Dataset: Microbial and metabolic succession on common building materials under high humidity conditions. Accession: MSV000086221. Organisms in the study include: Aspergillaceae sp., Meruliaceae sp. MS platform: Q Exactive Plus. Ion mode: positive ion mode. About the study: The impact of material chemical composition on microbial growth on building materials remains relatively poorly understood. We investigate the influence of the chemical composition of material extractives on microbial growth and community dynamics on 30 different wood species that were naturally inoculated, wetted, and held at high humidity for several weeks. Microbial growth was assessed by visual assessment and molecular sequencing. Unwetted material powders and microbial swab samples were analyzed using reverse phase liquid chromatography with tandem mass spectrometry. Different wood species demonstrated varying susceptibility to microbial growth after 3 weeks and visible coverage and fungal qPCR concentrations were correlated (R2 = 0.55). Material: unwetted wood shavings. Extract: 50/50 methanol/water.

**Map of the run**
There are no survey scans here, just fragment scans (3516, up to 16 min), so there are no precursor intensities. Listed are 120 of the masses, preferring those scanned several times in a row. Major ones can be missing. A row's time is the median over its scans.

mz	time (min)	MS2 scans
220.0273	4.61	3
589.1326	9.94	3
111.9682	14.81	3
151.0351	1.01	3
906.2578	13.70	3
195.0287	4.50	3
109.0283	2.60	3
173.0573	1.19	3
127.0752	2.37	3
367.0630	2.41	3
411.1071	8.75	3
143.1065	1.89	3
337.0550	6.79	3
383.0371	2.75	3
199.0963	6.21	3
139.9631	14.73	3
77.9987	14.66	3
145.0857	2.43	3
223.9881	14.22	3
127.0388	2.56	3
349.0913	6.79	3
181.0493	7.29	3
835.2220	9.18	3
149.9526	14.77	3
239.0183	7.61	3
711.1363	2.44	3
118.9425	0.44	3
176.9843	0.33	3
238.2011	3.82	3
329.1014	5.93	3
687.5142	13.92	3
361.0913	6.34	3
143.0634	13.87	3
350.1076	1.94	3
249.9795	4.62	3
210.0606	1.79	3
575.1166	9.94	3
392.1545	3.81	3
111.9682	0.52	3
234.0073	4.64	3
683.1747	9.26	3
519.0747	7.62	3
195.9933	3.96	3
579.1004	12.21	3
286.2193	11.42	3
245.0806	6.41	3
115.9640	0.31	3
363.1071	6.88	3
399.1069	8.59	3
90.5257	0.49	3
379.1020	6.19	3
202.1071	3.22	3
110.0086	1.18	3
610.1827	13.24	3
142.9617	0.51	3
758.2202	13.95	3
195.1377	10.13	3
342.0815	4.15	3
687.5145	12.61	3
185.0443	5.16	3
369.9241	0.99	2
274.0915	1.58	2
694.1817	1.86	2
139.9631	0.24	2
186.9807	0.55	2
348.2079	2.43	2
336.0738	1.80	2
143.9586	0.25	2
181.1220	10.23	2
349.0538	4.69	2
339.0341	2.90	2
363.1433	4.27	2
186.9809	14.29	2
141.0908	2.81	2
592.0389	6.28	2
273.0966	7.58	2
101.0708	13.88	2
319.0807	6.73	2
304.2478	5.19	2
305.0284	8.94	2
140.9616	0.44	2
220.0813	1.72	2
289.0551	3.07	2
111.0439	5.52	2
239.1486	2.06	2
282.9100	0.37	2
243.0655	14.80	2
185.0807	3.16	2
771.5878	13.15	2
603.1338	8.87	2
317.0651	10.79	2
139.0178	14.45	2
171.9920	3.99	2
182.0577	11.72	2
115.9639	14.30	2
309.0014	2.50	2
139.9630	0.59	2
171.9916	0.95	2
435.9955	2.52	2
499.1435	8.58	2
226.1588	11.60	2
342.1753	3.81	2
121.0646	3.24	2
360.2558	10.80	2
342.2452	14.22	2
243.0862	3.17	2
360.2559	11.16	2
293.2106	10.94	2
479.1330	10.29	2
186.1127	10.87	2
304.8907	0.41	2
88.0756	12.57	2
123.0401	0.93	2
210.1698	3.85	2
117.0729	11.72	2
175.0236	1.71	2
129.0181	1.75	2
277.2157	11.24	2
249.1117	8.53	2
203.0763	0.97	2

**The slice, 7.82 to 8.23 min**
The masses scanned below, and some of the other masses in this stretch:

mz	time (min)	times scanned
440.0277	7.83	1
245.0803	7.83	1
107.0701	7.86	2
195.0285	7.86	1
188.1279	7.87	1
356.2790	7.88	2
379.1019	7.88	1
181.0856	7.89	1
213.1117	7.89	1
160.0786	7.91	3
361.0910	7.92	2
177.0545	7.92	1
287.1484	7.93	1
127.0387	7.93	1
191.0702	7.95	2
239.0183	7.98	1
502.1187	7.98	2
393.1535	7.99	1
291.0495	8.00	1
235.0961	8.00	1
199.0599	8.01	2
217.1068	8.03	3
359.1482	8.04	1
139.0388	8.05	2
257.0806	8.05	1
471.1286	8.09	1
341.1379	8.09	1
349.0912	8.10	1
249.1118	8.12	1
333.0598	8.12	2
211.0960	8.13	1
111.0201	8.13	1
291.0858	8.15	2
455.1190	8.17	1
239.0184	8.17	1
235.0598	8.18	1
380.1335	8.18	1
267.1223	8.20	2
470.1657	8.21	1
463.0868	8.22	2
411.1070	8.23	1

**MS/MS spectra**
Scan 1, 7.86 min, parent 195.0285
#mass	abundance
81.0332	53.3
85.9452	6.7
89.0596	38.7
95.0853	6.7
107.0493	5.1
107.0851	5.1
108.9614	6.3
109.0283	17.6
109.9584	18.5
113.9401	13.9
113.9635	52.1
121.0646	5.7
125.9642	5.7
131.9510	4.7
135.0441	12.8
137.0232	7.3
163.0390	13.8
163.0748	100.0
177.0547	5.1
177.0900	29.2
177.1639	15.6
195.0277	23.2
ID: Best ion formula, uncertain: C9H7O5+. Some main peaks are unassigned, so the spectrum may be mixed.

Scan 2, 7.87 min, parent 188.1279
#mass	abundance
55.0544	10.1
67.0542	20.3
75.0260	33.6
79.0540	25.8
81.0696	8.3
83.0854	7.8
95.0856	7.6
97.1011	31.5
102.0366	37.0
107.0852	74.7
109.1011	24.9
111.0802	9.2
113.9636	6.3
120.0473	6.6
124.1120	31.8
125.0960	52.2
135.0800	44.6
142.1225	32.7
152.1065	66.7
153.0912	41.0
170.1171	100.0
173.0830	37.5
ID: [M+H]+ of C9H17NO3; best candidate, uncertain: 9-amino-9-oxononanoic acid, NC(=O)CCCCCCCC(=O)O. Class: Fatty Acyls.
Fragment ions: 55.0544 C4H7+; 67.0542 C5H7+; 79.0540 C6H7+; 81.0696 C6H9+; 83.0854 C6H11+; 95.0856 C7H11+ (loss of C2H7NO3); 97.1011 C7H13+ (loss of C2H5NO3); 107.0852 C8H11+; 109.1011 C8H13+ (loss of CH5NO3); 111.0802 C7H11O+ (loss of C2H7NO2); 124.1120 C8H14N+ (loss of CH2O2 + H2O); 125.0960 C8H13O+ (loss of CH5NO2); 135.0800 C9H11O+ (loss of 2 H2O + NH3); 142.1225 C8H16NO+ (loss of CH2O2); 152.1065 C9H14NO+ (loss of 2 H2O); 153.0912 C9H13O2+ (loss of H2O + NH3); 170.1171 C9H16NO2+ (loss of H2O)
Chance of each structure for C9H17NO3 [M+H]+: 9-amino-9-oxononanoic acid, NC(=O)CCCCCCCC(=O)O, p=50%; 8-amino-7-oxononanoic acid, CC(N)C(=O)CCCCCC(=O)O, p=7%; 8-amino-2-methyl-8-oxooctanoic acid, CC(CCCCCC(N)=O)C(=O)O, p=5%; not listed, p=38%

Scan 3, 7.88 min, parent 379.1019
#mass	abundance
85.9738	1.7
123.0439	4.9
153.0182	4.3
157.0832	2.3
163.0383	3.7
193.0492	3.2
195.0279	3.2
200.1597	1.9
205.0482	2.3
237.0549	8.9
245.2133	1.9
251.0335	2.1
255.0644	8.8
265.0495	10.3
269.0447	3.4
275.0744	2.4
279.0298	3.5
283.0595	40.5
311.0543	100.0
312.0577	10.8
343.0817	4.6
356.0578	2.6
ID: Best ion formula, uncertain: C18H19O9+.
Fragment ions: 123.0439 C7H7O2+; 153.0182 C7H5O4+; 237.0549 C15H9O3+; 255.0644 C15H11O4+; 265.0495 C16H9O4+; 283.0595 C16H11O5+; 311.0543 C17H11O6+; 343.0817 C18H15O7+ (loss of 2 H2O)

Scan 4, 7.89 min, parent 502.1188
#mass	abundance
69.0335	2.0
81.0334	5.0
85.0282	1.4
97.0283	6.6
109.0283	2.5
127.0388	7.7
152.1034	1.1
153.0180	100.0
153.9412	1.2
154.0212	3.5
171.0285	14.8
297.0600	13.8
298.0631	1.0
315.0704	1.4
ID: Putatively [3,4,5-trihydroxy-6-(3,4,5-trihydroxybenzoyl)oxyoxan-2-yl]methyl 3,4,5-trihydroxybenzoate (C20H20O14, [M+NH4]+): O=C(OCC1OC(OC(=O)c2cc(O)c(O)c(O)c2)C(O)C(O)C1O)c1cc(O)c(O)c(O)c1 A positional isomer or stereoisomer could give the same spectrum. Class: Phenylpropanoids and polyketides > Tannins.
Fragment ions: 69.0335 C4H5O+; 81.0334 C5H5O+; 85.0282 C4H5O2+; 97.0283 C5H5O2+; 109.0283 C6H5O2+; 127.0388 C6H7O3+; 153.0180 C7H5O4+; 171.0285 C7H7O5+; 297.0600 C13H13O8+; 315.0704 C13H15O9+

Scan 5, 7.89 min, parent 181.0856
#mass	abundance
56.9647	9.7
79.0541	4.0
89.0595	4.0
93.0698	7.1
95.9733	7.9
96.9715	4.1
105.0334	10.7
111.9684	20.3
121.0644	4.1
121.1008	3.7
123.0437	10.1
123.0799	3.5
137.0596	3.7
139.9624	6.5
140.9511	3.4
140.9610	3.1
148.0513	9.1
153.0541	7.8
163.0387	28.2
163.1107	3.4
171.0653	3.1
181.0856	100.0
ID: Composition C10H13O3+; not identified further. May be an in-source fragment.

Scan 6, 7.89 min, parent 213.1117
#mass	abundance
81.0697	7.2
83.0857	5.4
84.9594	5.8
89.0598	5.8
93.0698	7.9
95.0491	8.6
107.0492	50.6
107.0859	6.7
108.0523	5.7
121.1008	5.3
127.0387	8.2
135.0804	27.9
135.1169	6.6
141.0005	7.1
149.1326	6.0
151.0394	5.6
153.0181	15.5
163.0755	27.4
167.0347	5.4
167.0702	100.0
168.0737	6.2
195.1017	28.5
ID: Composition C11H17O4+; not identified further. Class: Phenols.
Fragment ions: 81.0697 C6H9+; 83.0857 C6H11+; 89.0598 C4H9O2+; 93.0698 C7H9+; 95.0491 C6H7O+; 107.0492 C7H7O+; 107.0859 C8H11+; 121.1008 C9H13+ (loss of C2H4O4); 127.0387 C6H7O3+ (loss of C5H10O); 135.0804 C9H11O+ (loss of C2H6O3); 135.1169 C10H15+ (loss of CH2O4); 151.0394 C8H7O3+; 163.0755 C10H11O2+; 167.0702 C9H11O3+ (loss of C2H6O); 195.1017 C11H15O3+ (loss of H2O)

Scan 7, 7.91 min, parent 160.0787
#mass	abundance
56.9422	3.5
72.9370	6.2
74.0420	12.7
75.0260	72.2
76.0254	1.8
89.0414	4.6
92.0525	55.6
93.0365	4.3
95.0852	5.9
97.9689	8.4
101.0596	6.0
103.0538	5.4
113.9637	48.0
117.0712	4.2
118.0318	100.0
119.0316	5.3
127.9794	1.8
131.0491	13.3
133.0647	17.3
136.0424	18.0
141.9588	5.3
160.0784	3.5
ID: Neutral losses: C3H6 to 118.0318. By mass alone: 95.0852 C7H11+. Candidate ion formulas, none certain: C7H14NOS+, score 0.47.

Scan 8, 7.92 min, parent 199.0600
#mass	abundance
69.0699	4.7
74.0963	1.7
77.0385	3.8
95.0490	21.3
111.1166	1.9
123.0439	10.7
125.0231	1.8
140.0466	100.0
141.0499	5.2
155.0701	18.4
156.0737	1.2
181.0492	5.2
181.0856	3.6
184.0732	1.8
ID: Neutral formula C9H10O5 ([M+H]+); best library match Syringic acid, SMILES COc1cc(C(=O)O)cc(OC)c1O. Class: Benzenoids > Benzene and substituted derivatives.
Fragment ions: 77.0385 C6H5+ phenyl; 95.0490 C6H7O+; 123.0439 C7H7O2+ (loss of C2H4O3); 125.0231 C6H5O3+ (loss of C3H6O2); 140.0466 C7H8O3+•; 155.0701 C8H11O3+ (loss of CO2); 181.0492 C9H9O4+ (loss of H2O)

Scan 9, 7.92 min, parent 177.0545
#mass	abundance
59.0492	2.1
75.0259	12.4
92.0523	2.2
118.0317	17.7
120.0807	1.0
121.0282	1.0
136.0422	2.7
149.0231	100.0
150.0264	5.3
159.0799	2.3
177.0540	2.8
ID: [M+H-H2O]+ of C10H10O4; probably Monoethyl phthalate, CCOC(=O)c1ccccc1C(=O)O or a near isomer.
Fragment ions: 149.0231 C8H5O3+ (loss of C2H4); 177.0540 precursor
Chance of each structure for C10H10O4 [M+H-H2O]+: Monoethyl phthalate, CCOC(=O)c1ccccc1C(=O)O, p=19%; not listed, p=81%

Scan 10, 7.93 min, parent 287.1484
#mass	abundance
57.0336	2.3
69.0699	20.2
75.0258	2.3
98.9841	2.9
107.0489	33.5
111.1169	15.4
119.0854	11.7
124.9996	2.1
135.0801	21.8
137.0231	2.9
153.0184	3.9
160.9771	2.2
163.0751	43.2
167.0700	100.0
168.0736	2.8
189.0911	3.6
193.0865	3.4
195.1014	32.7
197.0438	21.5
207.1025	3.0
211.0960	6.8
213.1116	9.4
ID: Likely formula C14H22O6 ([M+H]+, ion C14H23O6+).
Fragment ions: 69.0699 C5H9+; 107.0489 C7H7O+; 111.1169 C8H15+; 119.0854 C9H11+; 135.0801 C9H11O+; 167.0700 C9H11O3+; 195.1014 C11H15O3+ (loss of C3H8O3); 211.0960 C11H15O4+ (loss of C3H8O2); 213.1116 C11H17O4+ (loss of C3H6O2)
Chance of each structure for C14H22O6 [M+H]+: COc1cc(CCCO)cc(OC)c1OC(CO)CO, p=22%; not listed, p=78%

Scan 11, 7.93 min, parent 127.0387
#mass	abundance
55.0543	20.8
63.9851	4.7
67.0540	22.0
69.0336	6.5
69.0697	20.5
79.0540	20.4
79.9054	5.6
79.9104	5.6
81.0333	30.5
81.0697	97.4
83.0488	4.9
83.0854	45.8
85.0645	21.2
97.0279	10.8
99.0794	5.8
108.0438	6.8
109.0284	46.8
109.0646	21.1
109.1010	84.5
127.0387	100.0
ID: Best ion formula, uncertain: C6H7O3+. May be an in-source fragment. Some main peaks are unassigned, so the spectrum may be mixed.

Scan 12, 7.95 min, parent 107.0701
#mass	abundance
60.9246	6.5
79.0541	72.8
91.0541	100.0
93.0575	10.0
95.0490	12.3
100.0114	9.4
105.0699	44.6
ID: Composition C4H11O3+; not identified further. This scan alone may not settle the call.

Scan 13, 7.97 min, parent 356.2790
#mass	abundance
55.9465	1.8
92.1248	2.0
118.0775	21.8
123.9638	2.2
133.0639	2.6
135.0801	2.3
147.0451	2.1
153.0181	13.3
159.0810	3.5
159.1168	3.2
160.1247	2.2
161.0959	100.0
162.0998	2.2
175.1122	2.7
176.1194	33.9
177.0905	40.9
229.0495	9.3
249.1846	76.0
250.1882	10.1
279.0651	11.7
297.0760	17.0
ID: [M+NH4]+ of C20H34O4; best candidate, uncertain: 1,4-bis(2-tert-butylperoxypropan-2-yl)benzene, CC(C)(C)OOC(C)(C)c1ccc(C(C)(C)OOC(C)(C)C)cc1.
Fragment ions: 118.0775 C9H10+•; 161.0959 C11H13O+; 176.1194 C12H16O+•; 177.0905 C11H13O2+
Chance of each structure for C20H34O4 [M+NH4]+: 1,4-bis(2-tert-butylperoxypropan-2-yl)benzene, CC(C)(C)OOC(C)(C)c1ccc(C(C)(C)OOC(C)(C)C)cc1, p=56%; not listed, p=44%

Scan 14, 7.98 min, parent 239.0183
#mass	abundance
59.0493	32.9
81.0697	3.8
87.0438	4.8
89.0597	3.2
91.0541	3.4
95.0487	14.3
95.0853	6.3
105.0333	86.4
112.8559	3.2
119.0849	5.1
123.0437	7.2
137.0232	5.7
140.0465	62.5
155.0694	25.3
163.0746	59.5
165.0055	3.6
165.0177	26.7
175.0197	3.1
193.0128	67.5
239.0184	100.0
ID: Likely formula C10H6O7 ([M+H]+, ion C10H7O7+).

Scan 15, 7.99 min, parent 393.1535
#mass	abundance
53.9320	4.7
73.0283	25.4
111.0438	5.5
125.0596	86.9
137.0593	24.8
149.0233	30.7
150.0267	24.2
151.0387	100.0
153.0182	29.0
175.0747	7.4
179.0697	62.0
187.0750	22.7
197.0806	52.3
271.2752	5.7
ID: Composition C20H25O8+; not identified further. Class: Organooxygen compounds.
Fragment ions: 73.0283 C3H5O2+; 111.0438 C6H7O2+; 125.0596 C7H9O2+; 137.0593 C8H9O2+; 149.0233 C8H5O3+; 151.0387 C8H7O3+; 153.0182 C7H5O4+; 175.0747 C11H11O2+; 179.0697 C10H11O3+; 187.0750 C12H11O2+; 197.0806 C10H13O4+

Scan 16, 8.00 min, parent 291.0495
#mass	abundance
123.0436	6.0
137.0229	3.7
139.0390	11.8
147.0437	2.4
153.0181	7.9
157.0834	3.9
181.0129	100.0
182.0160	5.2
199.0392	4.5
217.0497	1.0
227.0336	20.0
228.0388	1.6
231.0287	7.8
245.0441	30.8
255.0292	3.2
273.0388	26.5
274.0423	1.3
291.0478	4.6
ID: Likely formula C14H10O7 ([M+H]+, ion C14H11O7+).
Fragment ions: 123.0436 C7H7O2+; 139.0390 C7H7O3+; 153.0181 C7H5O4+; 181.0129 C8H5O5+; 199.0392 C12H7O3+ (loss of C2H4O4); 227.0336 C13H7O4+ (loss of CH2O2 + H2O); 231.0287 C12H7O5+ (loss of C2H4O2); 245.0441 C13H9O5+ (loss of CH2O2); 273.0388 C14H9O6+ (loss of H2O); 291.0478 precursor

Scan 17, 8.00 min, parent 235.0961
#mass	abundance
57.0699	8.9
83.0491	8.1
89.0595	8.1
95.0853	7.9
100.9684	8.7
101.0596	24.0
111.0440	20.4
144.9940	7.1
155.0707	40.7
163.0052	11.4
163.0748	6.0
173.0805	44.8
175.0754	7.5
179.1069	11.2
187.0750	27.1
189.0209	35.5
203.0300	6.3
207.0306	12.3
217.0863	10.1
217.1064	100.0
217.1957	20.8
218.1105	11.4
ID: Likely formula C13H14O4 ([M+H]+, ion C13H15O4+).

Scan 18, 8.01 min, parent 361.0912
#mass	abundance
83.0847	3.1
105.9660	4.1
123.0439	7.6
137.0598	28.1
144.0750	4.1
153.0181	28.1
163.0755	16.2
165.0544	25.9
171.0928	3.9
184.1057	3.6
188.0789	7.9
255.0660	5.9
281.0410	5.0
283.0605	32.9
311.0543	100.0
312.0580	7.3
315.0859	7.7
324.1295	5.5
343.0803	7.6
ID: Likely formula C18H16O8 ([M+H]+, ion C18H17O8+).
Fragment ions: 123.0439 C7H7O2+; 137.0598 C8H9O2+; 153.0181 C7H5O4+; 163.0755 C10H11O2+; 165.0544 C9H9O3+; 255.0660 C15H11O4+; 283.0605 C16H11O5+ (loss of C2H6O3); 311.0543 C17H11O6+; 315.0859 C17H15O6+ (loss of CH2O2); 343.0803 C18H15O7+ (loss of H2O)

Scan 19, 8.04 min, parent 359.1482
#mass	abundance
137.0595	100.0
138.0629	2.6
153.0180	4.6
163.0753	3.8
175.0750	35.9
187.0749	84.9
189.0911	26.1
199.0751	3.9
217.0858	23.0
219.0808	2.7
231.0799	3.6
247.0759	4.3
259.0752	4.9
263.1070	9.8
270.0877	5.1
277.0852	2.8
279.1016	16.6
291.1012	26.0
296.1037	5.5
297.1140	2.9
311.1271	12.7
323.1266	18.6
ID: Level 3: C20H22O6 | [M+H]+ | pinoresinol or isomer | COc1cc(C2OCC3C(c4ccc(O)c(OC)c4)OCC23)ccc1O. (Lignans, neolignans and related compounds > Furanoid lignans).
Fragment ions: 137.0595 C8H9O2+; 175.0750 C11H11O2+; 187.0749 C12H11O2+; 189.0911 C12H13O2+; 199.0751 C13H11O2+; 217.0858 C13H13O3+; 231.0799 C17H11O+; 247.0759 C17H11O2+; 259.0752 C18H11O2+; 263.1070 C18H15O2+; 277.0852 C18H13O3+; 279.1016 C18H15O3+; 291.1012 C19H15O3+; 311.1271 C19H19O4+ (loss of CH4O2); 323.1266 C20H19O4+ (loss of 2 H2O)

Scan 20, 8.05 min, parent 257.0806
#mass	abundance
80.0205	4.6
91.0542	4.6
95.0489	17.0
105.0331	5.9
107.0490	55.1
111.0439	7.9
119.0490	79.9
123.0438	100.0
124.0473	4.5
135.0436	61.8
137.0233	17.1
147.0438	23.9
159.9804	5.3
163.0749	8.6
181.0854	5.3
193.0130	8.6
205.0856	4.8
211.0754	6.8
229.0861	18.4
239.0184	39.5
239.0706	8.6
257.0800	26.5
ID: Likely formula C15H12O4 ([M+H]+, ion C15H13O4+).
Fragment ions: 91.0542 C7H7+; 95.0489 C6H7O+; 105.0331 C7H5O+; 107.0490 C7H7O+; 111.0439 C6H7O2+; 119.0490 C8H7O+; 123.0438 C7H7O2+; 135.0436 C8H7O2+; 137.0233 C7H5O3+; 147.0438 C9H7O2+; 211.0754 C14H11O2+ (loss of CH2O2); 229.0861 C14H13O3+ (loss of CO); 239.0706 C15H11O3+ (loss of H2O); 257.0800 precursor

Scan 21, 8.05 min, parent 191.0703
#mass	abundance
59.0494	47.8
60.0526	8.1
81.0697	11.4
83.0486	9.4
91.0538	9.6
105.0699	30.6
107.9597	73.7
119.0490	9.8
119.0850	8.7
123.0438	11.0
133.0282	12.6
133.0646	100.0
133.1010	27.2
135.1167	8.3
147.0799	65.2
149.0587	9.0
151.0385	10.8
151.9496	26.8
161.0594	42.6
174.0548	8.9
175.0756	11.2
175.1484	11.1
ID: Composition C11H11O3+; not identified further.
Fragment ions: 59.0494 C3H7O+; 83.0486 C5H7O+; 91.0538 C7H7+; 105.0699 C8H9+ (loss of C3H2O3); 119.0490 C8H7O+ (loss of C3H4O2); 119.0850 C9H11+ (loss of C2O3); 123.0438 C7H7O2+ (loss of C4H4O); 133.0282 C8H5O2+ (loss of C3H6O); 133.0646 C9H9O+ (loss of C2H2O2); 147.0799 C10H11O+ (loss of CO2); 149.0587 C9H9O2+ (loss of C2H2O); 151.0385 C8H7O3+ (loss of C3H4); 161.0594 C10H9O2+ (loss of CH2O)

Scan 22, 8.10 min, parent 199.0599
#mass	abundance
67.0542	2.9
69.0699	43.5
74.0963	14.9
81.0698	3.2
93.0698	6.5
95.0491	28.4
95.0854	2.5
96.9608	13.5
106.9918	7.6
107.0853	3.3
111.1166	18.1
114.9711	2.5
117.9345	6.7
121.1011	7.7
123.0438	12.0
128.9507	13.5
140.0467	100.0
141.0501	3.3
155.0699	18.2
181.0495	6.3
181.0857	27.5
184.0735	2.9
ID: Likely formula C9H10O5 ([M+H]+, ion C9H11O5+).
Fragment ions: 69.0699 C5H9+; 93.0698 C7H9+; 95.0491 C6H7O+; 123.0438 C7H7O2+ (loss of C2H4O3); 140.0467 C7H8O3+•; 155.0699 C8H11O3+ (loss of CO2); 181.0495 C9H9O4+ (loss of H2O)
Chance of each structure for C9H10O5 [M+H]+: Syringic acid, COc1cc(C(=O)O)cc(OC)c1O, p=16%; 3-Hydroxy-4,5-dimethoxybenzoic acid, COc1cc(C(=O)O)cc(O)c1OC, p=14%; not listed, p=70%

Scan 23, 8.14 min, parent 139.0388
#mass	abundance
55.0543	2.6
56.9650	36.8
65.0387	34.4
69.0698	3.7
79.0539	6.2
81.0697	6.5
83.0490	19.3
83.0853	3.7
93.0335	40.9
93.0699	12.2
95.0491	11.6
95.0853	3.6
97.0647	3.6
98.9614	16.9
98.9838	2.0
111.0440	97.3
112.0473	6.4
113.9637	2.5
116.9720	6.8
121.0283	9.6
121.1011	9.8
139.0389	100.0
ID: [M+H]+ of C7H6O3; best candidate, uncertain: 3,4-Dihydroxybenzaldehyde, O=Cc1ccc(O)c(O)c1.
Fragment ions: 65.0387 C5H5+ (loss of C2H2O3); 83.0490 C5H7O+ (loss of C2O2); 93.0335 C6H5O+ (loss of CH2O2); 95.0491 C6H7O+ (loss of CO2); 111.0440 C6H7O2+ (loss of CO); 121.0283 C7H5O2+ (loss of H2O); 139.0389 precursor
Chance of each structure for C7H6O3 [M+H]+: 3,4-Dihydroxybenzaldehyde, O=Cc1ccc(O)c(O)c1, p=60%; 2,3-Dihydroxybenzaldehyde, O=Cc1cccc(O)c1O, p=6%; 2,5-Dihydroxybenzaldehyde, O=Cc1cc(O)ccc1O, p=4%; not listed, p=30%

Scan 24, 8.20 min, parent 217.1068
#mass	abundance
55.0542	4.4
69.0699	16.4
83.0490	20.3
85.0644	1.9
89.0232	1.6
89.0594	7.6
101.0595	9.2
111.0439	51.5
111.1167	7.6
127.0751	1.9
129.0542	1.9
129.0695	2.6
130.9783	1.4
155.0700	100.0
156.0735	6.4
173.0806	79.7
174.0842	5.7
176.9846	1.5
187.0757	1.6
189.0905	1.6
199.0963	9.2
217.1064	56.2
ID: Composition C10H17O5+; not identified further.
Fragment ions: 55.0542 C4H7+; 69.0699 C5H9+; 83.0490 C5H7O+; 89.0594 C4H9O2+; 101.0595 C5H9O2+; 111.0439 C6H7O2+; 111.1167 C8H15+; 155.0700 C8H11O3+ (loss of C2H6O2); 173.0806 C8H13O4+ (loss of C2H4O); 199.0963 C10H15O4+ (loss of H2O); 217.1064 precursor

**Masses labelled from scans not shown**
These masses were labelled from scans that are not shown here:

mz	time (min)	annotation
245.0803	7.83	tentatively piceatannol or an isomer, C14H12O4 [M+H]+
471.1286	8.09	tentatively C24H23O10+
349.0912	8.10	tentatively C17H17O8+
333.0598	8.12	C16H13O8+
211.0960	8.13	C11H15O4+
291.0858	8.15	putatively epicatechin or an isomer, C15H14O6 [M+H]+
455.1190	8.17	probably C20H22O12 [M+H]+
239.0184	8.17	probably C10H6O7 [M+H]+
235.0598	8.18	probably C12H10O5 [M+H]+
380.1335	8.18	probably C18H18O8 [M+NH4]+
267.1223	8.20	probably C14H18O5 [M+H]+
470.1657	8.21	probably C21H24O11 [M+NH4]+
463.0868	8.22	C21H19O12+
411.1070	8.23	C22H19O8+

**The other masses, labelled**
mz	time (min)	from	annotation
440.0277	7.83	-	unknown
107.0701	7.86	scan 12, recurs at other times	probably C4H11O3+ (perhaps background, or a peak's tail)
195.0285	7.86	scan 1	tentatively C9H7O5+ (the spectrum may be mixed)
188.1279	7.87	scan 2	tentatively 9-amino-9-oxononanoic acid, C9H17NO3 [M+H]+
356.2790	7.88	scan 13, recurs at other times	tentatively 1,4-bis(2-tert-butylperoxypropan-2-yl)benzene, C20H34O4 [M+NH4]+, usually a lab contaminant (perhaps background, or a peak's tail)
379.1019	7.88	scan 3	tentatively C18H19O9+
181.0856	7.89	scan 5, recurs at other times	probably C10H13O3+ (perhaps background, or a peak's tail)
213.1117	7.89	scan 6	C11H17O4+
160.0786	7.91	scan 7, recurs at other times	unknown (perhaps background, or a peak's tail)
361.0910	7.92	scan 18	probably C18H16O8 [M+H]+
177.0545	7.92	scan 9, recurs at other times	likely Monoethyl phthalate or an isomer, C10H10O4 [M+H-H2O]+, usually a lab contaminant (perhaps background, or a peak's tail)
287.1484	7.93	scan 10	probably C14H22O6 [M+H]+
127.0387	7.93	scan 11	tentatively C6H7O3+ (the spectrum may be mixed)
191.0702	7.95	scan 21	C11H11O3+
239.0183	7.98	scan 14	probably C10H6O7 [M+H]+
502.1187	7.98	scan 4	putatively [3,4,5-trihydroxy-6-(3,4,5-trihydroxybenzoyl)oxyoxan-2-yl]methyl 3,4,5-trihydroxybenzoate or an isomer, C20H20O14 [M+NH4]+
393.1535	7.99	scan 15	C20H25O8+
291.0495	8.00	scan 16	probably C14H10O7 [M+H]+
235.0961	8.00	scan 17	probably C13H14O4 [M+H]+
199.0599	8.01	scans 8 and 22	putatively Syringic acid, C9H10O5 [M+H]+
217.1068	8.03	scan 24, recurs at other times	C10H17O5+ (perhaps background, or a peak's tail)
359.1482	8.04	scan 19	tentatively pinoresinol or an isomer, C20H22O6 [M+H]+
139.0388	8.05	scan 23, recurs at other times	tentatively 3,4-Dihydroxybenzaldehyde, C7H6O3 [M+H]+ (perhaps background, or a peak's tail)
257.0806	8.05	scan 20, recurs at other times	probably C15H12O4 [M+H]+ (perhaps background, or a peak's tail)
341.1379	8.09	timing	probably [M+H-H2O]+ of the molecule that gives 359.1482 (tentatively pinoresinol or an isomer)
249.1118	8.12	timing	probably [M+H-H2O]+ of the molecule that gives 267.1223 (C14H18O5)
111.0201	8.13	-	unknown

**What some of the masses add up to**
- At 8.04 min, 2 masses probably come from one molecule, tentatively pinoresinol or an isomer (C20H22O6): 359.1482 [M+H]+ and 341.1379 [M+H-H2O]+.
- At 8.20 min, 2 masses probably come from one molecule, C14H18O5: 267.1223 [M+H]+ and 249.1118 [M+H-H2O]+.